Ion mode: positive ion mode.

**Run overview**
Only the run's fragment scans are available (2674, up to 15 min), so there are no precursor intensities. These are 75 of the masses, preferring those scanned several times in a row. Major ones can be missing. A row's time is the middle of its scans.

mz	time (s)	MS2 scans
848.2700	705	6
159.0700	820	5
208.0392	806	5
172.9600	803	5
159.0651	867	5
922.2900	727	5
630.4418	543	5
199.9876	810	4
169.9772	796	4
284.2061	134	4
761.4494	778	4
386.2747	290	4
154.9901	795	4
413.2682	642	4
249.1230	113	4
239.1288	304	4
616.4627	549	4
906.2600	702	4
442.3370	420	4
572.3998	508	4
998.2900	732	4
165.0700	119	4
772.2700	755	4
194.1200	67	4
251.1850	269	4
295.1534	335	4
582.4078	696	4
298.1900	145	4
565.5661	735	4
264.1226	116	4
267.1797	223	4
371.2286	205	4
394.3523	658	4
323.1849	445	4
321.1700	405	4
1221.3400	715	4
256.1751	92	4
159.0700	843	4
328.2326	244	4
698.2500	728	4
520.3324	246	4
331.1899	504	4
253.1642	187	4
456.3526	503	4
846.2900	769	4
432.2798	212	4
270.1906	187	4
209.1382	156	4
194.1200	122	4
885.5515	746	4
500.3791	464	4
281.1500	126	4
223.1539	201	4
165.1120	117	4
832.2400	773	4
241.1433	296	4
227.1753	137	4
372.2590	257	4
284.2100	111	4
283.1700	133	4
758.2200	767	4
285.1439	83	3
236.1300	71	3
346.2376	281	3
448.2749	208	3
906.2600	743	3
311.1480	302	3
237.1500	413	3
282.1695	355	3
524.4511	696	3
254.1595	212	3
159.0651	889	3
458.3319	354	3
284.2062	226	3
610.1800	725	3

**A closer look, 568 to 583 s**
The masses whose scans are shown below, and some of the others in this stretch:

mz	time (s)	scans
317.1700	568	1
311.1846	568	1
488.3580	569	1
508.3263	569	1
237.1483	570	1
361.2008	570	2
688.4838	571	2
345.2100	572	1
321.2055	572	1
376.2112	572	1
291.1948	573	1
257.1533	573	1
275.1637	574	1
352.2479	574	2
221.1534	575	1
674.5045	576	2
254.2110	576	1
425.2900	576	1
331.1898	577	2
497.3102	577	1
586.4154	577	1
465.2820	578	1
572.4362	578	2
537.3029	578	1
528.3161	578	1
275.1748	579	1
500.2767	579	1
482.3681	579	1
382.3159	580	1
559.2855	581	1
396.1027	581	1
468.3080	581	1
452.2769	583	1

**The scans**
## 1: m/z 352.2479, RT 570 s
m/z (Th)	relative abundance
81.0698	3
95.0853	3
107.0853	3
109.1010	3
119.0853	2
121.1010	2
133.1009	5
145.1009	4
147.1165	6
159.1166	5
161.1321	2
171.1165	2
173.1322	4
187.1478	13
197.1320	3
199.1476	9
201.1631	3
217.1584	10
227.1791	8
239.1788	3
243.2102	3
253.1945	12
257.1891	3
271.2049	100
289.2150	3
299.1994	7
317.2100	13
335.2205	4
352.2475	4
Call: Likely formula C20H30O4 ([M+NH4]+, ion C20H34NO4+). Confidence 0.95.
Peak formulas, by exact mass:
352.2475: precursor
317.2100: C20H29O3+
299.1994: C20H27O2+
271.2049: C19H27O+
253.1945: C19H25+
227.1791: C17H23+
217.1584: C15H21O+
187.1478: C14H19+
173.1322: C13H17+
147.1165: C11H15+
Ranked candidates for C20H30O4 [M+NH4]+:
0.06 CC12CCC3(C1)C(=O)CC1C(C)(C(=O)O)CCCC1(C)C3C(O)C2
0.05 CC12CCOC1C1C(=O)CC3C(C)(C(=O)O)CCCC3(C)C1CC2
0.89 not listed

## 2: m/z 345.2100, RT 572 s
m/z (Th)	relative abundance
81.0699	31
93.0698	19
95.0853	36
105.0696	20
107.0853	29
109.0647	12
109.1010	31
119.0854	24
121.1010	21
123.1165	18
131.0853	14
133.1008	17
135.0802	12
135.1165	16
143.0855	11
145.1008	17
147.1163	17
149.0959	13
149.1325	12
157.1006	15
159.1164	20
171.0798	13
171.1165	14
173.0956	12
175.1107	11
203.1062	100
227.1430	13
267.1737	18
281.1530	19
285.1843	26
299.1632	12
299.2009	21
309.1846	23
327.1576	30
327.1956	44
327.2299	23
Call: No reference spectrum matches. Formula: undetermined. Low-mass fragments fit 171.1165 C13H15+, 157.1006 C12H13+, 149.1325 C11H17+, 147.1163 C11H15+, 143.0855 C11H11+, 135.1165 C10H15+, 135.0802 C9H11O+, 131.0853 C10H11+, 123.1165 C9H15+, 119.0854 C9H11+, 109.1010 C8H13+, 109.0647 C7H9O+, 107.0853 C8H11+, 105.0696 C8H9+, 95.0853 C7H11+, 93.0698 C7H9+, 81.0699 C6H9+.

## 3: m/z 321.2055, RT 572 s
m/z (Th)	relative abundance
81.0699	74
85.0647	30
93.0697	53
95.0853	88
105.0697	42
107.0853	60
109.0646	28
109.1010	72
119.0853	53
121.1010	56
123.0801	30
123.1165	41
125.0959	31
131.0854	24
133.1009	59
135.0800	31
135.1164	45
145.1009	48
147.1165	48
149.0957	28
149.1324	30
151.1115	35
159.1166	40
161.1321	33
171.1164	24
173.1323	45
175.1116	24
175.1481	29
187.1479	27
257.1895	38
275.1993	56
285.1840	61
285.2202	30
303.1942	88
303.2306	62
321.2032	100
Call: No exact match. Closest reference: a known compound, CC1CCC2(CO)C(C(=O)O)=CCCC2C1(C)CCC(CO)CCO ([M+H-2H2O]+ 319.2268), shifted by +1.9793 (+O -CH2). Ion formula C19H29O4+. The link is tentative.
Peak formulas, by exact mass:
321.2032: precursor
303.1942: C19H27O3+
285.1840: C19H25O2+
275.1993: C18H27O2+
257.1895: C18H25O+
187.1479: C14H19+
175.1481: C13H19+
175.1116: C12H15O+
173.1323: C13H17+
171.1164: C13H15+
161.1321: C12H17+
151.1115: C10H15O+
149.1324: C11H17+
149.0957: C10H13O+
147.1165: C11H15+
135.1164: C10H15+
135.0800: C9H11O+
131.0854: C10H11+
125.0959: C8H13O+
123.1165: C9H15+
123.0801: C8H11O+
119.0853: C9H11+
109.1010: C8H13+
109.0646: C7H9O+
107.0853: C8H11+
105.0697: C8H9+
95.0853: C7H11+
93.0697: C7H9+
85.0647: C5H9O+
81.0699: C6H9+

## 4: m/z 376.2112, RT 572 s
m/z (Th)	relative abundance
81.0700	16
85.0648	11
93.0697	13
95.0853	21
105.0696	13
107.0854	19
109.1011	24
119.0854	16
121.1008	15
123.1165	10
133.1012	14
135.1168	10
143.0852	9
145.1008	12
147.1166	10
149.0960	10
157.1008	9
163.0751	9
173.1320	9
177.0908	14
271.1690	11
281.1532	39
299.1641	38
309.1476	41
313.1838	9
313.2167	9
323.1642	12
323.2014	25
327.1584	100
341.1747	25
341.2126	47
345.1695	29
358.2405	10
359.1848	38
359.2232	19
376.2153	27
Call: Likely formula C21H26O5 ([M+NH4]+, ion C21H30NO5+). Confidence 0.98.
Peak formulas, by exact mass:
376.2153: precursor
359.1848: C21H27O5+
345.1695: C20H25O5+
341.1747: C21H25O4+
327.1584: C20H23O4+
323.1642: C21H23O3+
309.1476: C20H21O3+
299.1641: C19H23O3+
281.1532: C19H21O2+
271.1690: C18H23O2+
177.0908: C11H13O2+
173.1320: C13H17+
163.0751: C10H11O2+
157.1008: C12H13+
149.0960: C10H13O+
147.1166: C11H15+
143.0852: C11H11+
135.1168: C10H15+
123.1165: C9H15+
119.0854: C9H11+
109.1011: C8H13+
107.0854: C8H11+
105.0696: C8H9+
95.0853: C7H11+
93.0697: C7H9+
85.0648: C5H9O+
81.0700: C6H9+

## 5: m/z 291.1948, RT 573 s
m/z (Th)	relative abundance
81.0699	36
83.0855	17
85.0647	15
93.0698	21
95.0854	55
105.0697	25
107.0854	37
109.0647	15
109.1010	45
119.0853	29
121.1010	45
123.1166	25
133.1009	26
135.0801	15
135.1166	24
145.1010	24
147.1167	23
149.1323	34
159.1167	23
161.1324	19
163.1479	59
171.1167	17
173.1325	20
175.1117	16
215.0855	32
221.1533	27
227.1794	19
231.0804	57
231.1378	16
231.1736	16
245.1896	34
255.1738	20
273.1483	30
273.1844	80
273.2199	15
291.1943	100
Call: Ion formula C18H27O3+; adduct and structure open. Confidence 0.97.
Peak formulas, by exact mass:
291.1943: precursor
273.1844: C18H25O2+
255.1738: C18H23O+
245.1896: C17H25O+
231.1736: C16H23O+
231.1378: C15H19O2+
227.1794: C17H23+
221.1533: C14H21O2+
175.1117: C12H15O+
173.1325: C13H17+
171.1167: C13H15+
163.1479: C12H19+
161.1324: C12H17+
149.1323: C11H17+
147.1167: C11H15+
135.1166: C10H15+
135.0801: C9H11O+
123.1166: C9H15+
119.0853: C9H11+
109.1010: C8H13+
109.0647: C7H9O+
107.0854: C8H11+
105.0697: C8H9+
95.0854: C7H11+
93.0698: C7H9+
85.0647: C5H9O+
83.0855: C6H11+
81.0699: C6H9+
Ranked candidates for C18H26O3 [M+H]+:
0.19 15,16-bisnor-13-oxo-8(17),11Elabdadien-19-oic acid, C=C1CCC2C(C)(C(=O)O)CCCC2(C)C1C=CC(C)=O
0.81 not listed

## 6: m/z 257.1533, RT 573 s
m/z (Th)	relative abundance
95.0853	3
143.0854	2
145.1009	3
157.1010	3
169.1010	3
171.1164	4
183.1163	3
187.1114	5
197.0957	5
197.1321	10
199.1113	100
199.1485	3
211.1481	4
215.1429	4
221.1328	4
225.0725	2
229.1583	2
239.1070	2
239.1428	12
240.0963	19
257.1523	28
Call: Ion formula C17H21O2+; adduct and structure open. Confidence 0.99.
Peak formulas, by exact mass:
257.1523: precursor
239.1428: C17H19O+
199.1113: C14H15O+
197.1321: C15H17+
197.0957: C14H13O+
187.1114: C13H15O+

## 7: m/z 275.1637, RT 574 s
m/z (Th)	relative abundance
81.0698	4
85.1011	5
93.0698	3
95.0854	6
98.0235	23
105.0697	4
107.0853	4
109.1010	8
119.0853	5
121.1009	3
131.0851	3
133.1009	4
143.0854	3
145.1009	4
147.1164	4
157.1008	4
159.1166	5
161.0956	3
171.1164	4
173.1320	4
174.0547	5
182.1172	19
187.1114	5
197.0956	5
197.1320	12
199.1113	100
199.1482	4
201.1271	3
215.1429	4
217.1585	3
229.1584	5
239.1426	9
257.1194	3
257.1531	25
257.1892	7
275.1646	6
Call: Best ion formula, uncertain: C17H23O3+. Confidence 0.86.
Peak formulas, by exact mass:
275.1646: precursor
257.1531: C17H21O2+
239.1426: C17H19O+
229.1584: C16H21O+
215.1429: C15H19O+
199.1482: C15H19+
199.1113: C14H15O+
197.1320: C15H17+
197.0956: C14H13O+
187.1114: C13H15O+
171.1164: C13H15+
147.1164: C11H15+
119.0853: C9H11+
109.1010: C8H13+
95.0854: C7H11+
85.1011: C6H13+

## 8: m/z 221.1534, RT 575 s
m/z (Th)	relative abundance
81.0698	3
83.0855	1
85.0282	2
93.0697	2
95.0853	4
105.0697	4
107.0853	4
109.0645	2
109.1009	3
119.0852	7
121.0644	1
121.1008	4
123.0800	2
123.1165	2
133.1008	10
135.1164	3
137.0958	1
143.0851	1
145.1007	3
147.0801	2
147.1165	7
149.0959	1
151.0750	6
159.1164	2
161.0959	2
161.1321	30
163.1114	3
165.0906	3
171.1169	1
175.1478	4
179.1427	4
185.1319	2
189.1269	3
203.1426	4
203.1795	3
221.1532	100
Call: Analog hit: Walleminone | C=C1CC(O)C(O)C(C)C(=O)CC2C1CC2(C)C | [M+H-H2O]+ | delta -14.0157 | -CH2. That gives C14H21O2+. The link is tentative.
Peak formulas, by exact mass:
221.1532: precursor
203.1426: C14H19O+
185.1319: C14H17+
175.1478: C13H19+
171.1169: C13H15+
165.0906: C10H13O2+
163.1114: C11H15O+
161.1321: C12H17+
161.0959: C11H13O+
151.0750: C9H11O2+
149.0959: C10H13O+
147.1165: C11H15+
147.0801: C10H11O+
143.0851: C11H11+
137.0958: C9H13O+
135.1164: C10H15+
123.1165: C9H15+
123.0800: C8H11O+
121.0644: C8H9O+
119.0852: C9H11+
109.1009: C8H13+
109.0645: C7H9O+
107.0853: C8H11+
105.0697: C8H9+
95.0853: C7H11+
93.0697: C7H9+
83.0855: C6H11+
81.0698: C6H9+

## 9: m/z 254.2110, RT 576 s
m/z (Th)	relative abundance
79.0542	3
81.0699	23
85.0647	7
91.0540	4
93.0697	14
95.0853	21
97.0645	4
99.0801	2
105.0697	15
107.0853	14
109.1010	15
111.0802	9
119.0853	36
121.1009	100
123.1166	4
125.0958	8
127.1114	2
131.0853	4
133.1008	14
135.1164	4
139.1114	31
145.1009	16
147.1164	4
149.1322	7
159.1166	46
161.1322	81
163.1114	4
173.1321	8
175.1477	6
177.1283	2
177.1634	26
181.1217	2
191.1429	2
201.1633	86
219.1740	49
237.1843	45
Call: Ion formula C15H28NO2+; adduct and structure open. Confidence 1.00.
Peak formulas, by exact mass:
237.1843: C15H25O2+
219.1740: C15H23O+
201.1633: C15H21+
177.1634: C13H21+
175.1477: C13H19+
173.1321: C13H17+
161.1322: C12H17+
149.1322: C11H17+
139.1114: C9H15O+
135.1164: C10H15+
125.0958: C8H13O+
123.1166: C9H15+
119.0853: C9H11+
111.0802: C7H11O+
109.1010: C8H13+
107.0853: C8H11+
105.0697: C8H9+
95.0853: C7H11+
93.0697: C7H9+
91.0540: C7H7+
85.0647: C5H9O+
81.0699: C6H9+

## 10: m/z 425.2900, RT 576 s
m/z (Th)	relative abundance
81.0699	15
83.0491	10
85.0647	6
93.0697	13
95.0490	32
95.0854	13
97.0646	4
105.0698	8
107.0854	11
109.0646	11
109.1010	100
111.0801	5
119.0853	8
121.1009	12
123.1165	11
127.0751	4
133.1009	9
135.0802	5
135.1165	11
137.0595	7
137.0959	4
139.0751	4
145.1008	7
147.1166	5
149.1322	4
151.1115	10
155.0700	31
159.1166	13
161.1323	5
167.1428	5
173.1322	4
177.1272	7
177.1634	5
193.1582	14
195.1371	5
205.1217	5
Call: Likely formula C24H40O6 ([M+H]+, ion C24H41O6+). Confidence 0.95.
Peak formulas, by exact mass:
205.1217: C13H17O2+
195.1371: C12H19O2+
193.1582: C13H21O+
177.1634: C13H21+
177.1272: C12H17O+
167.1428: C11H19O+
161.1323: C12H17+
155.0700: C8H11O3+
151.1115: C10H15O+
149.1322: C11H17+
147.1166: C11H15+
137.0959: C9H13O+
137.0595: C8H9O2+
135.1165: C10H15+
135.0802: C9H11O+
127.0751: C7H11O2+
123.1165: C9H15+
119.0853: C9H11+
111.0801: C7H11O+
109.1010: C8H13+
109.0646: C7H9O+
107.0854: C8H11+
105.0698: C8H9+
97.0646: C6H9O+
95.0854: C7H11+
95.0490: C6H7O+
93.0697: C7H9+
85.0647: C5H9O+
83.0491: C5H7O+
81.0699: C6H9+

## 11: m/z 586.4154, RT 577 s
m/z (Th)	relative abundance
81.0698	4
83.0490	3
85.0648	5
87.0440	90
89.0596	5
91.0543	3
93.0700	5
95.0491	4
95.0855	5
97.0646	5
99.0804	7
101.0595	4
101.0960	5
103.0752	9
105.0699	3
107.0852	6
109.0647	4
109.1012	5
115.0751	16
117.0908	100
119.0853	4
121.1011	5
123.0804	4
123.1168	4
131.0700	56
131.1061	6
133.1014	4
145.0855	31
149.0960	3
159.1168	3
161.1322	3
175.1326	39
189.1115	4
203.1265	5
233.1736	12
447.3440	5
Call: Likely formula C28H56O11 ([M+NH4]+, ion C28H60NO11+). Confidence 0.82.
Peak formulas, by exact mass:
233.1736: C12H25O4+
203.1265: C10H19O4+
175.1326: C9H19O3+
131.1061: C7H15O2+
131.0700: C6H11O3+
119.0853: C9H11+
117.0908: C6H13O2+
115.0751: C6H11O2+
109.1012: C8H13+
109.0647: C7H9O+
107.0852: C8H11+
103.0752: C5H11O2+
101.0960: C6H13O+
101.0595: C5H9O2+
99.0804: C6H11O+
97.0646: C6H9O+
95.0855: C7H11+
93.0700: C7H9+
89.0596: C4H9O2+
87.0440: C4H7O2+
85.0648: C5H9O+
81.0698: C6H9+

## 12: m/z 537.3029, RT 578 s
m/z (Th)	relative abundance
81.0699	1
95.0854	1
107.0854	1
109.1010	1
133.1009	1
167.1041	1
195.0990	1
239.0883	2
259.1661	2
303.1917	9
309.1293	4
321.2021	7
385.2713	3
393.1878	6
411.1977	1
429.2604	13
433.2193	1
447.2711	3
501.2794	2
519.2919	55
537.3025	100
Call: Likely formula C27H46O9 ([M+Na]+, ion C27H46NaO9+). Confidence 0.98.
Peak formulas, by exact mass:
537.3025: precursor
519.2919: C27H44NaO8+
447.2711: C24H40NaO6+
429.2604: C24H38NaO5+
393.1878: C19H30NaO7+
385.2713: C23H38NaO3+
321.2021: C17H30NaO4+
303.1917: C17H28NaO3+

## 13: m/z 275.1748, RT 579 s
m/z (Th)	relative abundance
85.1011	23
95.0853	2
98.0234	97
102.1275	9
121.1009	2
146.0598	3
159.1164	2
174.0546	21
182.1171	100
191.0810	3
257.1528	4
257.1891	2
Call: Likely formula C16H22N2O2 ([M+H]+, ion C16H23N2O2+). Confidence 0.96.
Peak formulas, by exact mass:
182.1171: C10H16NO2+
174.0546: C10H8NO2+
102.1275: C6H16N+
98.0234: C4H4NO2+
85.1011: C6H13+

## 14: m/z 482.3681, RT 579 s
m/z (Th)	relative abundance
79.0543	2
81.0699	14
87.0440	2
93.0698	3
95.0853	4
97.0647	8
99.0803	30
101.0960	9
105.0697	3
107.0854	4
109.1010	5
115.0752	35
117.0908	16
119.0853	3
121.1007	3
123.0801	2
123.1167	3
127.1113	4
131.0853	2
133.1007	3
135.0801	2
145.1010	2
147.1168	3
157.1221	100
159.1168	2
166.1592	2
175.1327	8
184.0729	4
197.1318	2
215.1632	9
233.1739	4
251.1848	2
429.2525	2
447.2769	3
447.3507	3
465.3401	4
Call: Likely formula C24H48O8 ([M+NH4]+, ion C24H52NO8+). Confidence 0.94.
Peak formulas, by exact mass:
465.3401: C24H49O8+
215.1632: C12H23O3+
175.1327: C9H19O3+
157.1221: C9H17O2+
117.0908: C6H13O2+
115.0752: C6H11O2+
109.1010: C8H13+
101.0960: C6H13O+
99.0803: C6H11O+
97.0647: C6H9O+
81.0699: C6H9+

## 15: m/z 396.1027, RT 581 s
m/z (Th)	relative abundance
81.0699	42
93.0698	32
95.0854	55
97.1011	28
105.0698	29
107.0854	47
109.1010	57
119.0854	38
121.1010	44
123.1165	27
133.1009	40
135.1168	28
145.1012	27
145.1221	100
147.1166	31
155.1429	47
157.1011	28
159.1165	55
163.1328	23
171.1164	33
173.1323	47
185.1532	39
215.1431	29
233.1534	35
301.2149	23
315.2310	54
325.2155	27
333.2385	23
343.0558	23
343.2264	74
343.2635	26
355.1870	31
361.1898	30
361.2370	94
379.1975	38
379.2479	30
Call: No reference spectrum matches. Formula: undetermined. Low-mass fragments fit 173.1323 C13H17+, 171.1164 C13H15+, 163.1328 C8H19O3+, 157.1011 C12H13+, 155.1429 C10H19O+, 147.1166 C11H15+, 145.1221 C8H17O2+, 135.1168 C10H15+, 123.1165 C9H15+, 119.0854 C9H11+, 109.1010 C8H13+, 107.0854 C8H11+, 105.0698 C8H9+, 97.1011 C7H13+, 95.0854 C7H11+, 93.0698 C7H9+, 81.0699 C6H9+.

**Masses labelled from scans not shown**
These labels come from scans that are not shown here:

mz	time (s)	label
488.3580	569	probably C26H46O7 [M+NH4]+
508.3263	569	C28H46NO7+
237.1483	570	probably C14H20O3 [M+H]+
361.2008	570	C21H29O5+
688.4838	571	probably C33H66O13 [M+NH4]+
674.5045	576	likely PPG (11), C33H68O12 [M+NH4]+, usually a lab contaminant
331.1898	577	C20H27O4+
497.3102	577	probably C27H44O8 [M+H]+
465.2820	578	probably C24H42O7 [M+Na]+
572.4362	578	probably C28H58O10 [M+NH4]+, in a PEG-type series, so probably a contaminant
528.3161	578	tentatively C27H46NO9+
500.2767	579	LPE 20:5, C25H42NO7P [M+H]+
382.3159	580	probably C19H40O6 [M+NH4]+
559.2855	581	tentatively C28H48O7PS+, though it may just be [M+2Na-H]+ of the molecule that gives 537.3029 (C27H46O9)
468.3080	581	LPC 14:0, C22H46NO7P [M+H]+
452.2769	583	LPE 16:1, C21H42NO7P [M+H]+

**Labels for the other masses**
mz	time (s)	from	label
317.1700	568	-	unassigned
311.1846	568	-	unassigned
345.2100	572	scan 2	unassigned
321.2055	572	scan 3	C19H29O4+
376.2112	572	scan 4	probably C21H26O5 [M+NH4]+
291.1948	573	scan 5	C18H27O3+
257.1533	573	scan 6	C17H21O2+
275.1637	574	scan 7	tentatively C17H23O3+
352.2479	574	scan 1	probably C20H30O4 [M+NH4]+
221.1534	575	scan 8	C14H21O2+
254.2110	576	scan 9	C15H28NO2+
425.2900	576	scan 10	probably C24H40O6 [M+H]+
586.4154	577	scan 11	probably C28H56O11 [M+NH4]+
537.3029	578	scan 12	probably C27H46O9 [M+Na]+
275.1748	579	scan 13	probably C16H22N2O2 [M+H]+
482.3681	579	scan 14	probably C24H48O8 [M+NH4]+
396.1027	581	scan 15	unassigned